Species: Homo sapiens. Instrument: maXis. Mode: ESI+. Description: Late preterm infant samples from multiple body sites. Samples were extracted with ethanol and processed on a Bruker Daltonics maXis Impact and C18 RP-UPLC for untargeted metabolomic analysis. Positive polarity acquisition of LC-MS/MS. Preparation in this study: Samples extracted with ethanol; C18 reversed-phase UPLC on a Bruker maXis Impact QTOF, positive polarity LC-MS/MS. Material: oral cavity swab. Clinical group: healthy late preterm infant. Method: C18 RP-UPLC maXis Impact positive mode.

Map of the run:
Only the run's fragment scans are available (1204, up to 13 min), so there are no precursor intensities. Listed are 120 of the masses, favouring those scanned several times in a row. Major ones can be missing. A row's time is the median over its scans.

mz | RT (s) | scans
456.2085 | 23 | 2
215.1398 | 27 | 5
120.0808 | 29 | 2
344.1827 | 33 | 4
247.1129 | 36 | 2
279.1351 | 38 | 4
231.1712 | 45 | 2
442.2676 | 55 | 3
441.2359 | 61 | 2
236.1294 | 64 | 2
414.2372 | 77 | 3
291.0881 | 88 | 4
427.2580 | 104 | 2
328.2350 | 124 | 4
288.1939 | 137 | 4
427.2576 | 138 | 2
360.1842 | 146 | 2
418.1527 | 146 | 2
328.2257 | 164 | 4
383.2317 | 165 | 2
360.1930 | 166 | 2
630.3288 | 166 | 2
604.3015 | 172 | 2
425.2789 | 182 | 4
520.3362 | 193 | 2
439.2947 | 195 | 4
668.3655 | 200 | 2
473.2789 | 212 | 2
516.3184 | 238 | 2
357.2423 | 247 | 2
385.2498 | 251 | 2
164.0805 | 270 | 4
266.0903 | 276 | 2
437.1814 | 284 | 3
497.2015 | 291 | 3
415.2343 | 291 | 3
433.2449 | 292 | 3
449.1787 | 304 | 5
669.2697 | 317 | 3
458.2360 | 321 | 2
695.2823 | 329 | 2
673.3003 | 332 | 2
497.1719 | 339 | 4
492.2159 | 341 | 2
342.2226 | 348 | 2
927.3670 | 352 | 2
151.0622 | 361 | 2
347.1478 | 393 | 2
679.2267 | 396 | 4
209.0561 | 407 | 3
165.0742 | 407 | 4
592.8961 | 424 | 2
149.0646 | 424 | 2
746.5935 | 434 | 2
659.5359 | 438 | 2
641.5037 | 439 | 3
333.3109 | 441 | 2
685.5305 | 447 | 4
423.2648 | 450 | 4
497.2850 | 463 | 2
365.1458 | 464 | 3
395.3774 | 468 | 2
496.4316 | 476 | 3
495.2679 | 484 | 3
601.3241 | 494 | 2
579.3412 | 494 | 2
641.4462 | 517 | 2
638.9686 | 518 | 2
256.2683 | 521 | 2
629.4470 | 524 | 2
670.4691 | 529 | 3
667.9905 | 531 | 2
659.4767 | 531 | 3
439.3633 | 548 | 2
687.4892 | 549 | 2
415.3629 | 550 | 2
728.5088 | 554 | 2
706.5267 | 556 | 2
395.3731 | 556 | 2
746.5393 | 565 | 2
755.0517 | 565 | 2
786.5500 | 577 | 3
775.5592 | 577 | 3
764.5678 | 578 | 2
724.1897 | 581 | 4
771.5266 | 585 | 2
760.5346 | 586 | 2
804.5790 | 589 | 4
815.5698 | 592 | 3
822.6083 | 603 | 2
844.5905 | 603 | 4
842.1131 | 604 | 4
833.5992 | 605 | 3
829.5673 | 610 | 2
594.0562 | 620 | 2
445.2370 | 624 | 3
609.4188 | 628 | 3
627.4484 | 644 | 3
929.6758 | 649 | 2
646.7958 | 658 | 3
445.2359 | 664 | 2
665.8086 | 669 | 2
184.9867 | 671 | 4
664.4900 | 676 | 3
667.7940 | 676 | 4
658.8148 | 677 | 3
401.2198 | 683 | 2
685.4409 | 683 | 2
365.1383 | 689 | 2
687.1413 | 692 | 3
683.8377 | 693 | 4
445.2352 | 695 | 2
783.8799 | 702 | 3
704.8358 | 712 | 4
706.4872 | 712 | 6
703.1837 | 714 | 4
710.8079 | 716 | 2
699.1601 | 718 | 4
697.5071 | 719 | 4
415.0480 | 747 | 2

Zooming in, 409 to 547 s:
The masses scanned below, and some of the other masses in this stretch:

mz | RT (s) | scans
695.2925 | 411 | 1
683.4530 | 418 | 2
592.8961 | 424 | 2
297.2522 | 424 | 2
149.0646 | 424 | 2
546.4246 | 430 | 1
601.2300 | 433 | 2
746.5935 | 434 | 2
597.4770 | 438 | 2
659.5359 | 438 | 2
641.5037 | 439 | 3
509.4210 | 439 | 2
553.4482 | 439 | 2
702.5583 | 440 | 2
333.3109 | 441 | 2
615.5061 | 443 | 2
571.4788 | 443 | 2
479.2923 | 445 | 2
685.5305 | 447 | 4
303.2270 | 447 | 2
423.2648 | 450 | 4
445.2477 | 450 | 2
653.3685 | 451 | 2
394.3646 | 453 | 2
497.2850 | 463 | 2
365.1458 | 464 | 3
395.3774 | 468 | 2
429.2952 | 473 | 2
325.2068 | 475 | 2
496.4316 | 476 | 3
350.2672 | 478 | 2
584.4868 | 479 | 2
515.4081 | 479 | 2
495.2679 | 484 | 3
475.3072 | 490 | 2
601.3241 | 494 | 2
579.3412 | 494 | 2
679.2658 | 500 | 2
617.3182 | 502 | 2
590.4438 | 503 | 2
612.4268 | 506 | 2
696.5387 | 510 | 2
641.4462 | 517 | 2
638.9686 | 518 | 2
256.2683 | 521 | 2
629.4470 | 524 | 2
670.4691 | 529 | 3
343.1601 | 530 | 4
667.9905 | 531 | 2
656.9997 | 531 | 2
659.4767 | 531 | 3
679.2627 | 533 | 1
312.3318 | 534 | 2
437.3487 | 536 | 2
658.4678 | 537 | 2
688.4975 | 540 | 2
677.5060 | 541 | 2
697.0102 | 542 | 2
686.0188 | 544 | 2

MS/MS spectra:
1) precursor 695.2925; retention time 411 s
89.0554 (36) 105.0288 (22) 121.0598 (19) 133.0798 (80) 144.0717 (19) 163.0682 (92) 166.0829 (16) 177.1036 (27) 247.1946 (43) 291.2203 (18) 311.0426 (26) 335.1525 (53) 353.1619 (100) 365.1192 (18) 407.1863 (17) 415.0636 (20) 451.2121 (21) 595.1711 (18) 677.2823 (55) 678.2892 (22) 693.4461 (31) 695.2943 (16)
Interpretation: Best formula C36H43FN4O7S as [M+H]+; not identified further.
Fragment ions: m/z 105.0288 C2H5N2O3+; m/z 121.0598 C3H9N2O3+; m/z 133.0798 C5H13N2S+; m/z 163.0682 C9H8FN2+; m/z 166.0829 C4H12N3O4+; m/z 595.1711 C29H28FN4O7S+; m/z 677.2823 C36H42FN4O6S+ (H2O lost); m/z 695.2943 C36H44FN4O7S+ (precursor)

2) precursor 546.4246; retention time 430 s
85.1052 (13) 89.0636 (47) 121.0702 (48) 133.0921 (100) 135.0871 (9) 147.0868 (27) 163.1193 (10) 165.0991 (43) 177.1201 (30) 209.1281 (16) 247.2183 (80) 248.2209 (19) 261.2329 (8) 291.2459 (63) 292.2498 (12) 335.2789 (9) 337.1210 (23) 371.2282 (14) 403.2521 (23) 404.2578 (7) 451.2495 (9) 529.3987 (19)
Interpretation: Mass differences fit NH3 to 529.3987.

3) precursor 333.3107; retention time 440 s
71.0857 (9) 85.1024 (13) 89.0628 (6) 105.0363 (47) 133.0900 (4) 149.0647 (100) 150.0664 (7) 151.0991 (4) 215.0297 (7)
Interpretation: Fragments with one fitting formula: 85.1024 C6H13+, 71.0857 C5H11+.

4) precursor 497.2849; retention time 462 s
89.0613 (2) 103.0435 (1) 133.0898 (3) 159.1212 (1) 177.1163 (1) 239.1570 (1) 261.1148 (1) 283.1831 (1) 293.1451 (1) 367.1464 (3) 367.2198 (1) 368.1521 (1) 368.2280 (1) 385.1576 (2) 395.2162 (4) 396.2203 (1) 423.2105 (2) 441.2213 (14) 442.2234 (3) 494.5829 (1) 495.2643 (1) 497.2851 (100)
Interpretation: Mass differences fit C4H8 to 441.2213. Fragments with one fitting formula: 89.0613 C4H9O2+. Often a marker: 89.0613 (polyethylene glycol unit); isomers are possible.

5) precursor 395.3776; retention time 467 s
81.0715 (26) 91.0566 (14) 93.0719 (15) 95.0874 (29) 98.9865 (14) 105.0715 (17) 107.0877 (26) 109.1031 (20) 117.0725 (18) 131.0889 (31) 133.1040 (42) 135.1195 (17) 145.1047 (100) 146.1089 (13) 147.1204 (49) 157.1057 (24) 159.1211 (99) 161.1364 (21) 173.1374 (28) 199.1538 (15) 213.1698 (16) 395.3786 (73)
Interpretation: Fragments with one fitting formula: 81.0715 C6H9+.

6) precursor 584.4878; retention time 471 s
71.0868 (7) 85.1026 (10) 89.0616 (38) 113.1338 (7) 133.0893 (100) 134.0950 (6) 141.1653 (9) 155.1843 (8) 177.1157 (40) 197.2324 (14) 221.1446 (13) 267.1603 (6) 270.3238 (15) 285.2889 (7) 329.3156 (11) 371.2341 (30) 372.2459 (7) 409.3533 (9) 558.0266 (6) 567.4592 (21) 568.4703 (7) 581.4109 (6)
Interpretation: Mass differences fit NH3 to 567.4592. Fragments with one fitting formula: 141.1653 C10H21+, 113.1338 C8H17+, 85.1026 C6H13+, 71.0868 C5H11+.

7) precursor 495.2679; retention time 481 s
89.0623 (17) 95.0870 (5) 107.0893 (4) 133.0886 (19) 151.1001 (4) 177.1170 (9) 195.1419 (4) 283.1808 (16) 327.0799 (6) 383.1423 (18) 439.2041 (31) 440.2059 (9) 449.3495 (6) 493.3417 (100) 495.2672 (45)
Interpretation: Ion formula C30H40O4P+; adduct and structure open.

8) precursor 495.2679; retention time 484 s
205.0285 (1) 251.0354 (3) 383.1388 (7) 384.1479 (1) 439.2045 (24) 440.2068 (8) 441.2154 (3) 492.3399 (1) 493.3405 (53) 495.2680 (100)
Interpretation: Ion formula C30H40O4P+; adduct and structure open. A better scan would help confirm this.

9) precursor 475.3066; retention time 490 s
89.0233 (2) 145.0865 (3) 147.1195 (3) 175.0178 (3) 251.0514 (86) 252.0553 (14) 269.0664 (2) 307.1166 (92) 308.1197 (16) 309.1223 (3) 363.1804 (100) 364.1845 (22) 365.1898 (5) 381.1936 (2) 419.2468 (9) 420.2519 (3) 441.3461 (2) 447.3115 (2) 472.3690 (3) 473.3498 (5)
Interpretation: Candidate ion formulas, none certain: C28H43O6+ 0.40.

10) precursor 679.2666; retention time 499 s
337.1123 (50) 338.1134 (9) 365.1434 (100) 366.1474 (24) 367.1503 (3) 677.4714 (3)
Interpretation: Candidate ion formulas, none certain: C33H43O15+ 0.14.

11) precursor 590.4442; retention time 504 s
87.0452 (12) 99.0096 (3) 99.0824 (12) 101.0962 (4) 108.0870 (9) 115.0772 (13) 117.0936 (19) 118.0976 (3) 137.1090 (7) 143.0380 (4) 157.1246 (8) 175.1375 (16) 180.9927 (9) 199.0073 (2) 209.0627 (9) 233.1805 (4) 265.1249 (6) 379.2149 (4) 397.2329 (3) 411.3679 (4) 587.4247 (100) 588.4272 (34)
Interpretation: Fragments with one fitting formula: 137.1090 C8H13N2+, 87.0452 C4H7O2+.

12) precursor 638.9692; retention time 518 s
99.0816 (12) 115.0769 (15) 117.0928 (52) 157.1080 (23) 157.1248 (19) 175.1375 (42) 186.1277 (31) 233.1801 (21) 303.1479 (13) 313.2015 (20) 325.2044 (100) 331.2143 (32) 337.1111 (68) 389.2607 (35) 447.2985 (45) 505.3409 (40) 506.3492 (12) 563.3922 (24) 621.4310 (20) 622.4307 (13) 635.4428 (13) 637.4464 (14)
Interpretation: Fragments with one fitting formula: 117.0928 C6H13O2+, 115.0769 C6H11O2+, 99.0816 C6H11O+.

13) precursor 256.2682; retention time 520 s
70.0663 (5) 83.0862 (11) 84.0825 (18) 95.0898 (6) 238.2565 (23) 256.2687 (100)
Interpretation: Mass differences fit H2O to 238.2565.

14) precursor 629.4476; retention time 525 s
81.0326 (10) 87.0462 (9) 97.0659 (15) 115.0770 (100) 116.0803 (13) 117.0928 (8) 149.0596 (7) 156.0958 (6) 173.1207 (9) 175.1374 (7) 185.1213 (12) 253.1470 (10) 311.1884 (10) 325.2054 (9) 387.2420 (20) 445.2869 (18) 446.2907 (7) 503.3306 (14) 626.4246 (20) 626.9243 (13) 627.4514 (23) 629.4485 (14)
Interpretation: Fragments with one fitting formula: 117.0928 C6H13O2+, 115.0770 C6H11O2+, 97.0659 C6H9O+.

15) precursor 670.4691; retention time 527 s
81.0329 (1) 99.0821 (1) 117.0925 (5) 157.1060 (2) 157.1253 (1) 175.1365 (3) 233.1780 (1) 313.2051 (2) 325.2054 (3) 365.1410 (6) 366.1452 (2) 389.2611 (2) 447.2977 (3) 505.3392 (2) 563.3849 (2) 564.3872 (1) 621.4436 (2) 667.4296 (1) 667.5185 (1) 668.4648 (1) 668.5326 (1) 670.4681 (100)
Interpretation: Fragments with one fitting formula: 117.0925 C6H13O2+, 99.0821 C6H11O+.

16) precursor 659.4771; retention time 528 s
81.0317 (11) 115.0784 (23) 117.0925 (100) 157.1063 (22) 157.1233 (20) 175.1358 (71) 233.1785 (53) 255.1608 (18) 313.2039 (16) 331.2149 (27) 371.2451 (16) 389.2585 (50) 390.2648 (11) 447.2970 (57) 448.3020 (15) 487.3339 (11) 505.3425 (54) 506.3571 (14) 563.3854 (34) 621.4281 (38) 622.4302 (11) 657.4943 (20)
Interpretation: Fragments with one fitting formula: 117.0925 C6H13O2+.

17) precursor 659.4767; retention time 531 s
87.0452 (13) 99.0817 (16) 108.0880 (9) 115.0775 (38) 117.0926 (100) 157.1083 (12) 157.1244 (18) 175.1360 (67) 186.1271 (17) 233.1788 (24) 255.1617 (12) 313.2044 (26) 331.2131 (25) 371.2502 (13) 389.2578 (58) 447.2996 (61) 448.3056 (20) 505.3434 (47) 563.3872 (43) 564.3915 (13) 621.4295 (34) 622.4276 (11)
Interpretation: Fragments with one fitting formula: 117.0926 C6H13O2+, 99.0817 C6H11O+, 87.0452 C4H7O2+.

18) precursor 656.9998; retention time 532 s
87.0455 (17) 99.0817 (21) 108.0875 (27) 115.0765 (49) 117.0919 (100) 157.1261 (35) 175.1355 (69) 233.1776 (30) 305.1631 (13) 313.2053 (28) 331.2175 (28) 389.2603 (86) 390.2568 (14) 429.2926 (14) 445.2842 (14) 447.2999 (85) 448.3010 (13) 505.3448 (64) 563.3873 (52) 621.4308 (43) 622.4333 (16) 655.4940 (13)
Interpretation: Fragments with one fitting formula: 99.0817 C6H11O+, 87.0455 C4H7O2+.

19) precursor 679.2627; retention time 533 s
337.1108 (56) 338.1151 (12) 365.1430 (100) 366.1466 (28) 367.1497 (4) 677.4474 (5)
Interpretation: Candidate ion formulas, none certain: C33H43O15+ 0.37.

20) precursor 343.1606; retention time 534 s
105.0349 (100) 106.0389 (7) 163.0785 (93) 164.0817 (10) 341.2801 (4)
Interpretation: Candidate ion formulas, none certain: C18H23N4OS+ 0.40.

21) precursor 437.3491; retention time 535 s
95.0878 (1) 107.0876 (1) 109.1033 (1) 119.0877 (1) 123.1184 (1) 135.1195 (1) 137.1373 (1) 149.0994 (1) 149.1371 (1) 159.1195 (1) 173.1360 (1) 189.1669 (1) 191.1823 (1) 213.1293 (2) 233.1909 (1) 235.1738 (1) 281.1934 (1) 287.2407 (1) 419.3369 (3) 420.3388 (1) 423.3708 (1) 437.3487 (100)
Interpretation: Mass differences fit H2O to 419.3369. Fragments with one fitting formula: 123.1184 C9H15+.

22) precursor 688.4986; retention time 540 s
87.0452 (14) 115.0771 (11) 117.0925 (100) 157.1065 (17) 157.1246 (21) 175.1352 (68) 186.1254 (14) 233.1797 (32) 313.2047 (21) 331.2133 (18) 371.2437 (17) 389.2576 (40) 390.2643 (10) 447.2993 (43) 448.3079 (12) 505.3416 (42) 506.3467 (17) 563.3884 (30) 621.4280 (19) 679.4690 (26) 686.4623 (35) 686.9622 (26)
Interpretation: Tentative composition C37H70NO10+. Another ion of the same compound would help confirm this.
Fragment ions: m/z 87.0452 C4H7O2+; m/z 115.0771 C6H11O2+; m/z 117.0925 C6H13O2+; m/z 331.2133 C17H31O6+; m/z 371.2437 C20H35O6+; m/z 389.2576 C20H37O7+; m/z 447.2993 C23H43O8+; m/z 505.3416 C26H49O9+

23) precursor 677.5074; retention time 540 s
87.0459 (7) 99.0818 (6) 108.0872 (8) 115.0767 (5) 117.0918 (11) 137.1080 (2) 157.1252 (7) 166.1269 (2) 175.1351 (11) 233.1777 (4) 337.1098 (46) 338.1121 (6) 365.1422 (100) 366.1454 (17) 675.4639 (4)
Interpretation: Tentative composition C37H70N2NaO7+. A better scan would help confirm this.

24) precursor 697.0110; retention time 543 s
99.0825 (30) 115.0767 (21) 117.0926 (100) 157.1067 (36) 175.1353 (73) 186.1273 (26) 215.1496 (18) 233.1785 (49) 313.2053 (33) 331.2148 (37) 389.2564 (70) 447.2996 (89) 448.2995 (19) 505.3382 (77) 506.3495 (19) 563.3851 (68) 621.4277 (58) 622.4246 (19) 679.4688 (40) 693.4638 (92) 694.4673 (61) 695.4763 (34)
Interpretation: Fragments with one fitting formula: 117.0926 C6H13O2+, 115.0767 C6H11O2+.

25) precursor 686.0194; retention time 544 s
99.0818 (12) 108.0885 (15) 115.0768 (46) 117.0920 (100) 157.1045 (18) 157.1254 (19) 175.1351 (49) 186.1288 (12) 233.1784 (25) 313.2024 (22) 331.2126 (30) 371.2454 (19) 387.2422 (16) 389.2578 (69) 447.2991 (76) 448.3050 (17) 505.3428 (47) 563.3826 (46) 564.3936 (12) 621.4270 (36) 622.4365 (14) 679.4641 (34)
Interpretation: Fragments with one fitting formula: 115.0768 C6H11O2+, 99.0818 C6H11O+.

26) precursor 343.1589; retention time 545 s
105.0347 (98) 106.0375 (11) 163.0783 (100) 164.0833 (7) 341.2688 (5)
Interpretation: Ion formula C20H23O5+; adduct and structure open. A better scan would help confirm this. Some main peaks are unassigned, so the spectrum may be mixed.

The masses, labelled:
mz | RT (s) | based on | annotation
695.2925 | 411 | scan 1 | probably C36H43FN4O7S [M+H]+
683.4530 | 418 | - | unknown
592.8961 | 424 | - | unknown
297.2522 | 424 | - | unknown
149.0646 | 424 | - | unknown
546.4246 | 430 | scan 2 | unknown
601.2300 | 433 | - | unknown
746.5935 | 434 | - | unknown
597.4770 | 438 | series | probably a PEG-type polymer or detergent, in a series with steps of C2H4O
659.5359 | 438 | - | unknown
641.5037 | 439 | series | probably a PEG-type polymer or detergent, in a series with steps of C2H4O
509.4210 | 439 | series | probably a PEG-type polymer or detergent, in a series with steps of C2H4O
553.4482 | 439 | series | probably a PEG-type polymer or detergent, in a series with steps of C2H4O
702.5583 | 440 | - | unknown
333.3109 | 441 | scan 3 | unknown
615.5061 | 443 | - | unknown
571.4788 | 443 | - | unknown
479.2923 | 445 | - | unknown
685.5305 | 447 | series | probably a PEG-type polymer or detergent, in a series with steps of C2H4O
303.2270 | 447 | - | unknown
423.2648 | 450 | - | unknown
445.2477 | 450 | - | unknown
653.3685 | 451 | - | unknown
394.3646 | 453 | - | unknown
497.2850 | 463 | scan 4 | unknown
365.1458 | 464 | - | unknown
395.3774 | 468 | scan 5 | unknown
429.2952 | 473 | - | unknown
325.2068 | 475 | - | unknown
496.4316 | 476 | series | probably a PEG-type polymer or detergent, in a series with steps of C2H4O
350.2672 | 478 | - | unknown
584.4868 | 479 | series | probably a PEG-type polymer or detergent, in a series with steps of C2H4O
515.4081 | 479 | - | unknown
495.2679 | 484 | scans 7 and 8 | probably C30H40O4P+
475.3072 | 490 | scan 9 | unknown
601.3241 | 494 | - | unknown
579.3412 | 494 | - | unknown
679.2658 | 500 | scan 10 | unknown
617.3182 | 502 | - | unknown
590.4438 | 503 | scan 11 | unknown
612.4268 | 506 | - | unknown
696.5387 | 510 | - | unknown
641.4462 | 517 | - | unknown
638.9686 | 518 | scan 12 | unknown
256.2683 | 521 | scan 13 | unknown
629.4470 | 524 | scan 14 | unknown
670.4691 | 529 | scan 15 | unknown
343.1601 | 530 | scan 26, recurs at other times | probably C20H23O5+ (the spectrum may be mixed) (perhaps background, or a peak's tail)
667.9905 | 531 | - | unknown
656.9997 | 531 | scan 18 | unknown
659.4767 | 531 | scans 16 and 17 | unknown
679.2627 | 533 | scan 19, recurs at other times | unknown (perhaps background, or a peak's tail)
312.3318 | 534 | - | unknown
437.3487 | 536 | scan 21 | unknown
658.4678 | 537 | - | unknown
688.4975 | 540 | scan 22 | tentatively C37H70NO10+
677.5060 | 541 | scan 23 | tentatively C37H70N2NaO7+
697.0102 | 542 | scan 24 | unknown
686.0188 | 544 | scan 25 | unknown